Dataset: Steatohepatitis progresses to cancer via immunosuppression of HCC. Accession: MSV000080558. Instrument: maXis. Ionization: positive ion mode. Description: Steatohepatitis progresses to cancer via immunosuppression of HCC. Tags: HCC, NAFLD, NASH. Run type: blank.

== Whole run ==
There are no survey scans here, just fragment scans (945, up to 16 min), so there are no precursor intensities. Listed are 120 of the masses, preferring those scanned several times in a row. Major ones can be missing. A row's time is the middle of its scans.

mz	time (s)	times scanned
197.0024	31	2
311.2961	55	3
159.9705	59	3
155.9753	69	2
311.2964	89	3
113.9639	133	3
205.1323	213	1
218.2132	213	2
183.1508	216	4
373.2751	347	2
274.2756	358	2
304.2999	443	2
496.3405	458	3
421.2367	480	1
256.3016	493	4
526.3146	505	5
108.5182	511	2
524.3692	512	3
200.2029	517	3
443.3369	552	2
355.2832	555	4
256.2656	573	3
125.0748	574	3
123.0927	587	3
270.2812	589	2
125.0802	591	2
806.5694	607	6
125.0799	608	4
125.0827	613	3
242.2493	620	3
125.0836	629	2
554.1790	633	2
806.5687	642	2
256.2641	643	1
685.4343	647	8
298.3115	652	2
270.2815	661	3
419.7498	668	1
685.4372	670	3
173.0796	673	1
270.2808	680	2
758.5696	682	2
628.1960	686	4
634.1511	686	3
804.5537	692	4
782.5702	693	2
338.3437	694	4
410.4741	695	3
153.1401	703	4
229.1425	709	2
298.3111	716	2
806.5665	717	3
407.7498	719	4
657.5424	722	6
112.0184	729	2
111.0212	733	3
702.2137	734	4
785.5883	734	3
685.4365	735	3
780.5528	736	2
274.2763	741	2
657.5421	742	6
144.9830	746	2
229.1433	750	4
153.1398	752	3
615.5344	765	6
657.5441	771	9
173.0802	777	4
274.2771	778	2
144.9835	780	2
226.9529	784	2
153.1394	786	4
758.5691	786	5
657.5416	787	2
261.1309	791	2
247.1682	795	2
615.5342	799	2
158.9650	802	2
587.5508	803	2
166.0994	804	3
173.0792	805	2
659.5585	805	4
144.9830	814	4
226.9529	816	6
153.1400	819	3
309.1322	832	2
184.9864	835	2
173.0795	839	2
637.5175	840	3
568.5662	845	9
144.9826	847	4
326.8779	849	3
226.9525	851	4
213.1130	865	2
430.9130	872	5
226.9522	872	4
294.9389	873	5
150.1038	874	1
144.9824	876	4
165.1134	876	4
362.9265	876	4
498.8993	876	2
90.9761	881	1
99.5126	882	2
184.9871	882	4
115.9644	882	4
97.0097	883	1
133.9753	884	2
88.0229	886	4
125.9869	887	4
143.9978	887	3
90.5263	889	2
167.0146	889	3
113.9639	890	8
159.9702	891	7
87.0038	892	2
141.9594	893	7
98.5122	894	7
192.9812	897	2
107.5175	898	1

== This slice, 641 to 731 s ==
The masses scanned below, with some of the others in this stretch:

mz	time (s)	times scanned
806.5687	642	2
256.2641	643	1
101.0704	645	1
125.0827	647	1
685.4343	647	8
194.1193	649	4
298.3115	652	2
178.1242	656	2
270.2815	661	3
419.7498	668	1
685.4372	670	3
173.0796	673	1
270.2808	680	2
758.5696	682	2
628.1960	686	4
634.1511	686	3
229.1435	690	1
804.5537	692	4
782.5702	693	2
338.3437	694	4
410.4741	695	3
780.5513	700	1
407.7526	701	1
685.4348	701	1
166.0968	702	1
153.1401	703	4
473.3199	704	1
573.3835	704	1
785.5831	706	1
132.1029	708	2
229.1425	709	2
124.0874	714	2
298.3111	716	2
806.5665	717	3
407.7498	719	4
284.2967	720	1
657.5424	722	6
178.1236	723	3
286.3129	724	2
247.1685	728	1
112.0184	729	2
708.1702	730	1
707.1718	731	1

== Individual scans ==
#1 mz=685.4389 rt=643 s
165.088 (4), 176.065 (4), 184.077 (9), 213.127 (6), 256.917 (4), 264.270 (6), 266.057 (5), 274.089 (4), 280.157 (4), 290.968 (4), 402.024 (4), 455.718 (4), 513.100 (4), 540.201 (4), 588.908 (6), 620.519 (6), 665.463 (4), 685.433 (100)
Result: Tentative composition C42H63NaO4P+. Another ion of the same compound would help confirm this.

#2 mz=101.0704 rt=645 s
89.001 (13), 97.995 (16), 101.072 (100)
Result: Tentative composition C4H9N2O+. A better scan would help confirm this.

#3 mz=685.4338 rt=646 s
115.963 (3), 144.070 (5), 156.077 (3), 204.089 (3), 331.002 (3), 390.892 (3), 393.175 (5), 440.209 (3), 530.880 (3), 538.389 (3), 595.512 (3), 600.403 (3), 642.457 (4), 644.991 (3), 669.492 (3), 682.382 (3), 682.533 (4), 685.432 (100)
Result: The ion is C42H63NaO4P+. Another ion of the same compound would help confirm this.

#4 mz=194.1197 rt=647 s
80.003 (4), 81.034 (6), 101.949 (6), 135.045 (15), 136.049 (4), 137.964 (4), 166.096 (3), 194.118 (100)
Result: The ion is C11H16NO2+. A better scan would help confirm this.
Fragment ions:
  194.118 C11H16NO2+ (precursor)
  135.045 C8H7O2+ (loss of C3H9N)
  81.034 C5H5O+

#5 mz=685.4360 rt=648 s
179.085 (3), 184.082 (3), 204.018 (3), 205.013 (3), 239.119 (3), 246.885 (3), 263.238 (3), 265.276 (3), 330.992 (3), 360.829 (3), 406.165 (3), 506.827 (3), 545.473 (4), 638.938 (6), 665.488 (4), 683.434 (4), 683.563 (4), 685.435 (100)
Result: The ion is C42H63NaO4P+. Another ion of the same compound would help confirm this.

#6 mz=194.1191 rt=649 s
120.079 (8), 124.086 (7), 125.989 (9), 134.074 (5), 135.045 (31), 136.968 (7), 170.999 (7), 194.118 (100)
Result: The ion is C11H16NO2+. A better scan would help confirm this.
Fragment ions:
  194.118 C11H16NO2+ (precursor)
  135.045 C8H7O2+ (loss of C3H9N)

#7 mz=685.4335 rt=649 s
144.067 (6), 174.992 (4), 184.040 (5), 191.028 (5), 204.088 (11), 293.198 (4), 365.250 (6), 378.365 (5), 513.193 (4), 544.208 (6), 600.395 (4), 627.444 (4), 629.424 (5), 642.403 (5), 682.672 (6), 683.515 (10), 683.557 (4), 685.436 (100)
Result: The ion is C42H63NaO4P+. Another ion of the same compound would help confirm this.

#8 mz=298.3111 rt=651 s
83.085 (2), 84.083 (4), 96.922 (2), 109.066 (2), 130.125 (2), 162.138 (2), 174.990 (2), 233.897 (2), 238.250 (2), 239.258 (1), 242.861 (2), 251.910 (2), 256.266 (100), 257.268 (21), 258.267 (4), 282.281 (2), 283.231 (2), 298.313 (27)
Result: Ion C19H40NO+, likely [M+H]+ of C19H39NO; structure open.
Fragment ions:
  298.313 C19H40NO+ (precursor)
  256.266 C16H34NO+ (loss of C3H6)

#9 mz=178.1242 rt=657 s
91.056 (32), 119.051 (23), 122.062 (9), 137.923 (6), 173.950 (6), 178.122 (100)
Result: The ion is C11H16NO+. A better scan would help confirm this.

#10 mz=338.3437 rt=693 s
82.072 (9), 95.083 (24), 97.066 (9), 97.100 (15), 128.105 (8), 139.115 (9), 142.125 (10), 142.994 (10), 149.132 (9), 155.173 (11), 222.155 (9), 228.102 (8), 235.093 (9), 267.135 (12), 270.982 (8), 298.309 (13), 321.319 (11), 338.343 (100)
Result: The ion is C22H44NO+. A better scan would help confirm this.

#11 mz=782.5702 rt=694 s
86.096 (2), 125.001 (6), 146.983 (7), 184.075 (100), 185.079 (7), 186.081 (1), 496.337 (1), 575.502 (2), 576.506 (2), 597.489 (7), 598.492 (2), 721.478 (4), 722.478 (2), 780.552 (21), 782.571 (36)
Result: Tentative composition C44H81NO8P+.
Fragment ions:
  782.571 C44H81NO8P+ (precursor)
  184.075 C12H10NO+
  146.983 C4H4O4P+
  125.001 C2H6O4P+

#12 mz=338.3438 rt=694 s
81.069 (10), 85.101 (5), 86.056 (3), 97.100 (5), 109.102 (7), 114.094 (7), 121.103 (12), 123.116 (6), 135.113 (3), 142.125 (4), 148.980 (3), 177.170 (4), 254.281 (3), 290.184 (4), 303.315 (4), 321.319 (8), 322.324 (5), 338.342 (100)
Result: Tentative composition C22H44NO+.

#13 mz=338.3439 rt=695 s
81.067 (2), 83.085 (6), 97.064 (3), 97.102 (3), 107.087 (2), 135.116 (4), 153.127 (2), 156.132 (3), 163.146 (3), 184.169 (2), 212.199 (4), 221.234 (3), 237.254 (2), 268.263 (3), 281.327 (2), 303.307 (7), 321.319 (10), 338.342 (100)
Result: Tentative composition C22H44NO+.

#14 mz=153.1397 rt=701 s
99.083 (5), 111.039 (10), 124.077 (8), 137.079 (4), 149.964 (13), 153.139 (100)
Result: Tentative composition C9H17N2+. A better scan would help confirm this.

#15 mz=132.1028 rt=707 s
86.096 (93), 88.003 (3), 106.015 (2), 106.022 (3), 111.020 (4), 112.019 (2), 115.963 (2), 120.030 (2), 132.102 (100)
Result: Tentatively Leucine, CC(C)CC(N)C(=O)O or a related isomer (C6H13NO2, [M+H]+).
Fragment ions:
  132.102 C6H14NO2+ (precursor)
  86.096 C5H12N+ (loss of CH2O2)

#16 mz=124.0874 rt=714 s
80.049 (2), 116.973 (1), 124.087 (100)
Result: Ion C6H10N3+, likely [M+H]+ of C6H9N3; structure open. A better scan would help confirm this.
Ranked candidates for C6H9N3 [M+H]+:
  2,5-dimethylpyrimidin-4-amine, Cc1ncc(C)c(N)n1: 0.44
  3,3'-Iminobispropanenitrile, N#CCCNCCC#N: 0.05
  something else: 0.51
Fragment ions:
  124.087 C6H10N3+ (precursor)
  80.049 C5H6N+ (loss of CH4N2)

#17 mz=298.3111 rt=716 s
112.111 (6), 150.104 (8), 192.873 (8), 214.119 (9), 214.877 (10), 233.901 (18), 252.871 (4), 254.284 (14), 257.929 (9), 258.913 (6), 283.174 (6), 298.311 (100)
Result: Tentative composition C19H40NO+.

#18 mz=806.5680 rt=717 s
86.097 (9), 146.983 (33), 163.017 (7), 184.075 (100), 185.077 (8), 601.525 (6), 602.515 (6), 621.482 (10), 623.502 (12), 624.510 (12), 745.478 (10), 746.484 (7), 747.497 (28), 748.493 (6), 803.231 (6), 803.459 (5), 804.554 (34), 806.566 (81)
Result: Ion C46H81NO8P+, likely [M+H]+ of C46H80NO8P; structure open. Likely class: Glycerophospholipids.
Fragment ions:
  806.566 C46H81NO8P+ (precursor)
  748.493 C42H71NO8P+ (loss of C4H10)
  747.497 C43H72O8P+ (loss of C3H9N)
  602.515 C38H68NO4+
  146.983 C4H4O4P+
  86.097 C5H12N+

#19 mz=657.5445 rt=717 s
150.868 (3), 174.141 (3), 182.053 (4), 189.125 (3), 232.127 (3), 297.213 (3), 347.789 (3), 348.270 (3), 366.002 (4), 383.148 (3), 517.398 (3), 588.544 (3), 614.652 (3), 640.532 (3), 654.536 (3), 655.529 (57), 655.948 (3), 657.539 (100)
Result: Tentative composition C40H74NaO5+. A better scan would help confirm this.

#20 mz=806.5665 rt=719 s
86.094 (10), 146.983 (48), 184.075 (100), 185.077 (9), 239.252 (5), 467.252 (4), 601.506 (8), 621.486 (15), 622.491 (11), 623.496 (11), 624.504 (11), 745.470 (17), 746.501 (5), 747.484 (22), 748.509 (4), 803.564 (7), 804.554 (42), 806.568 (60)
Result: A weak lead: PC 38:6, C46H80NO8P, [M+H]+. A better scan would help confirm this.
Fragment ions:
  806.568 C46H81NO8P+ (precursor)
  622.491 C37H69NO4P+
  467.252 C25H40O6P+
  184.075 C12H10NO+
  146.983 C4H4O4P+

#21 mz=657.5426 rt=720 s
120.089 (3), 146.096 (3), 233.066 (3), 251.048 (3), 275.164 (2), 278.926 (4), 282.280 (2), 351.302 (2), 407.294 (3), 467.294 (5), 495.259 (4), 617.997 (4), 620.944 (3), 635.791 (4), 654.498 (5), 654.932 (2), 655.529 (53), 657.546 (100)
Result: Tentative composition C40H74NaO5+. A better scan would help confirm this.

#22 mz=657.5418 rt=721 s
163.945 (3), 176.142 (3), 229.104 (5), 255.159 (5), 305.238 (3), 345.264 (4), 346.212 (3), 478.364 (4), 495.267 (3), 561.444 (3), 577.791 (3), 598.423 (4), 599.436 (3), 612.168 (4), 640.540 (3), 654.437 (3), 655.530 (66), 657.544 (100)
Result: Tentative composition C40H74NaO5+. A better scan would help confirm this.

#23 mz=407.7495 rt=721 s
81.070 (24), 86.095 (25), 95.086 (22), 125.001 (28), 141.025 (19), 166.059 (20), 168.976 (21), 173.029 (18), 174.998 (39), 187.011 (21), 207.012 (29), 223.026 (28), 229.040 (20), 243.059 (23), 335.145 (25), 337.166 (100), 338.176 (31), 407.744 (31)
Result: Fragments with one fitting formula: 95.086 C7H11+, 86.095 C5H12N+.

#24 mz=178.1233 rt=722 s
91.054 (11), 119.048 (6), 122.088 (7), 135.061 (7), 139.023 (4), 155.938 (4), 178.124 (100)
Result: Tentative composition C11H16NO+.

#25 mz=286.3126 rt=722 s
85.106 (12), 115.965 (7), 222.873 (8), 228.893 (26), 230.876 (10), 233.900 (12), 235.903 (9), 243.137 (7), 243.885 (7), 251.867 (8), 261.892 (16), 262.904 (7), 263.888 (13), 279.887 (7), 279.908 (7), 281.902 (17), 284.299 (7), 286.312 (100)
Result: Tentative composition C18H40NO+. A better scan would help confirm this.

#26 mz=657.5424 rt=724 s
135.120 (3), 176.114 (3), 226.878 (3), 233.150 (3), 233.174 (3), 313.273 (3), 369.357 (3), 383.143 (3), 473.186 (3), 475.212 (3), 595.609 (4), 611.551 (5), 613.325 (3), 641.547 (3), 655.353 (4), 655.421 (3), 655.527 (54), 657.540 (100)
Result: Tentative composition C40H74NaO5+. A better scan would help confirm this.

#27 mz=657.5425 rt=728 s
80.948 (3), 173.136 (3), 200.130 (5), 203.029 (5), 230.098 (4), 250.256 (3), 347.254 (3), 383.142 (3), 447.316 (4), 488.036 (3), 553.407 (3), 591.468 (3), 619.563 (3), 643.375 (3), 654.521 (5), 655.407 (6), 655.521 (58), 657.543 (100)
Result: Tentative composition C40H74NaO5+. A better scan would help confirm this.

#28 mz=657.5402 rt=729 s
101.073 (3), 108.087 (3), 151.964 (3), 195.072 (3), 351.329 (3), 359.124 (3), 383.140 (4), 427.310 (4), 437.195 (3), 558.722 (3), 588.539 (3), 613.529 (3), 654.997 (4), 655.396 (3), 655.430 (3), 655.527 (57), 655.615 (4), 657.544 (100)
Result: Tentative composition C40H74NaO5+. A better scan would help confirm this.

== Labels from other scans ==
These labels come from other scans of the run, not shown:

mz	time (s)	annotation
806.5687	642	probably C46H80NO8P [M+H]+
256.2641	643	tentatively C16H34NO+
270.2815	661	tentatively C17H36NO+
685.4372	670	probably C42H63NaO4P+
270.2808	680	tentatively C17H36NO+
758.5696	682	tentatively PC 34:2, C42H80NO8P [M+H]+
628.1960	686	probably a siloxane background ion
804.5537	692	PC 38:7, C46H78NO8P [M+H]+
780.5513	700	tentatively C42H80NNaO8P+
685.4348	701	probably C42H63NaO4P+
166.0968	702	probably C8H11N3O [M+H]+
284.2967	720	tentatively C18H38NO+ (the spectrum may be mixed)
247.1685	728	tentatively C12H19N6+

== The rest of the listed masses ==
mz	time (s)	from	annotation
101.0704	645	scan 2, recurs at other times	tentatively C4H9N2O+ (perhaps background, or a peak's tail)
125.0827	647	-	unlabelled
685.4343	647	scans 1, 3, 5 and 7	tentatively C42H63NaO4P+
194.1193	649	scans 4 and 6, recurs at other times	probably C11H16NO2+ (perhaps background, or a peak's tail)
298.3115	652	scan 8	probably C19H39NO [M+H]+
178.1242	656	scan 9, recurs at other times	probably C11H16NO+ (perhaps background, or a peak's tail)
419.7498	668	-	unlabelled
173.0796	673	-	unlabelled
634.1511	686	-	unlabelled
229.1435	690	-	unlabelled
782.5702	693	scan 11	tentatively C44H81NO8P+
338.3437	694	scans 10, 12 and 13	probably C22H44NO+
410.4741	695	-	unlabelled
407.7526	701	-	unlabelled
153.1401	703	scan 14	tentatively C9H17N2+
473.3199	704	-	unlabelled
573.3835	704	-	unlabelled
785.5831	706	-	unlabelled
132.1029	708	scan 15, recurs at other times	tentatively Leucine or an isomer, C6H13NO2 [M+H]+ (perhaps background, or a peak's tail)
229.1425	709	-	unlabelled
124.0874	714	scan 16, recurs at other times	probably C6H9N3 [M+H]+ (perhaps background, or a peak's tail)
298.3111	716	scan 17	tentatively C19H40NO+
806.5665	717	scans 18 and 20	tentatively PC 38:6, C46H80NO8P [M+H]+
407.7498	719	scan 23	unlabelled
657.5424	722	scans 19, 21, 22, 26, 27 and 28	tentatively C40H74NaO5+
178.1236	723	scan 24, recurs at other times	tentatively C11H16NO+ (perhaps background, or a peak's tail)
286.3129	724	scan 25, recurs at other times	tentatively C18H40NO+ (perhaps background, or a peak's tail)
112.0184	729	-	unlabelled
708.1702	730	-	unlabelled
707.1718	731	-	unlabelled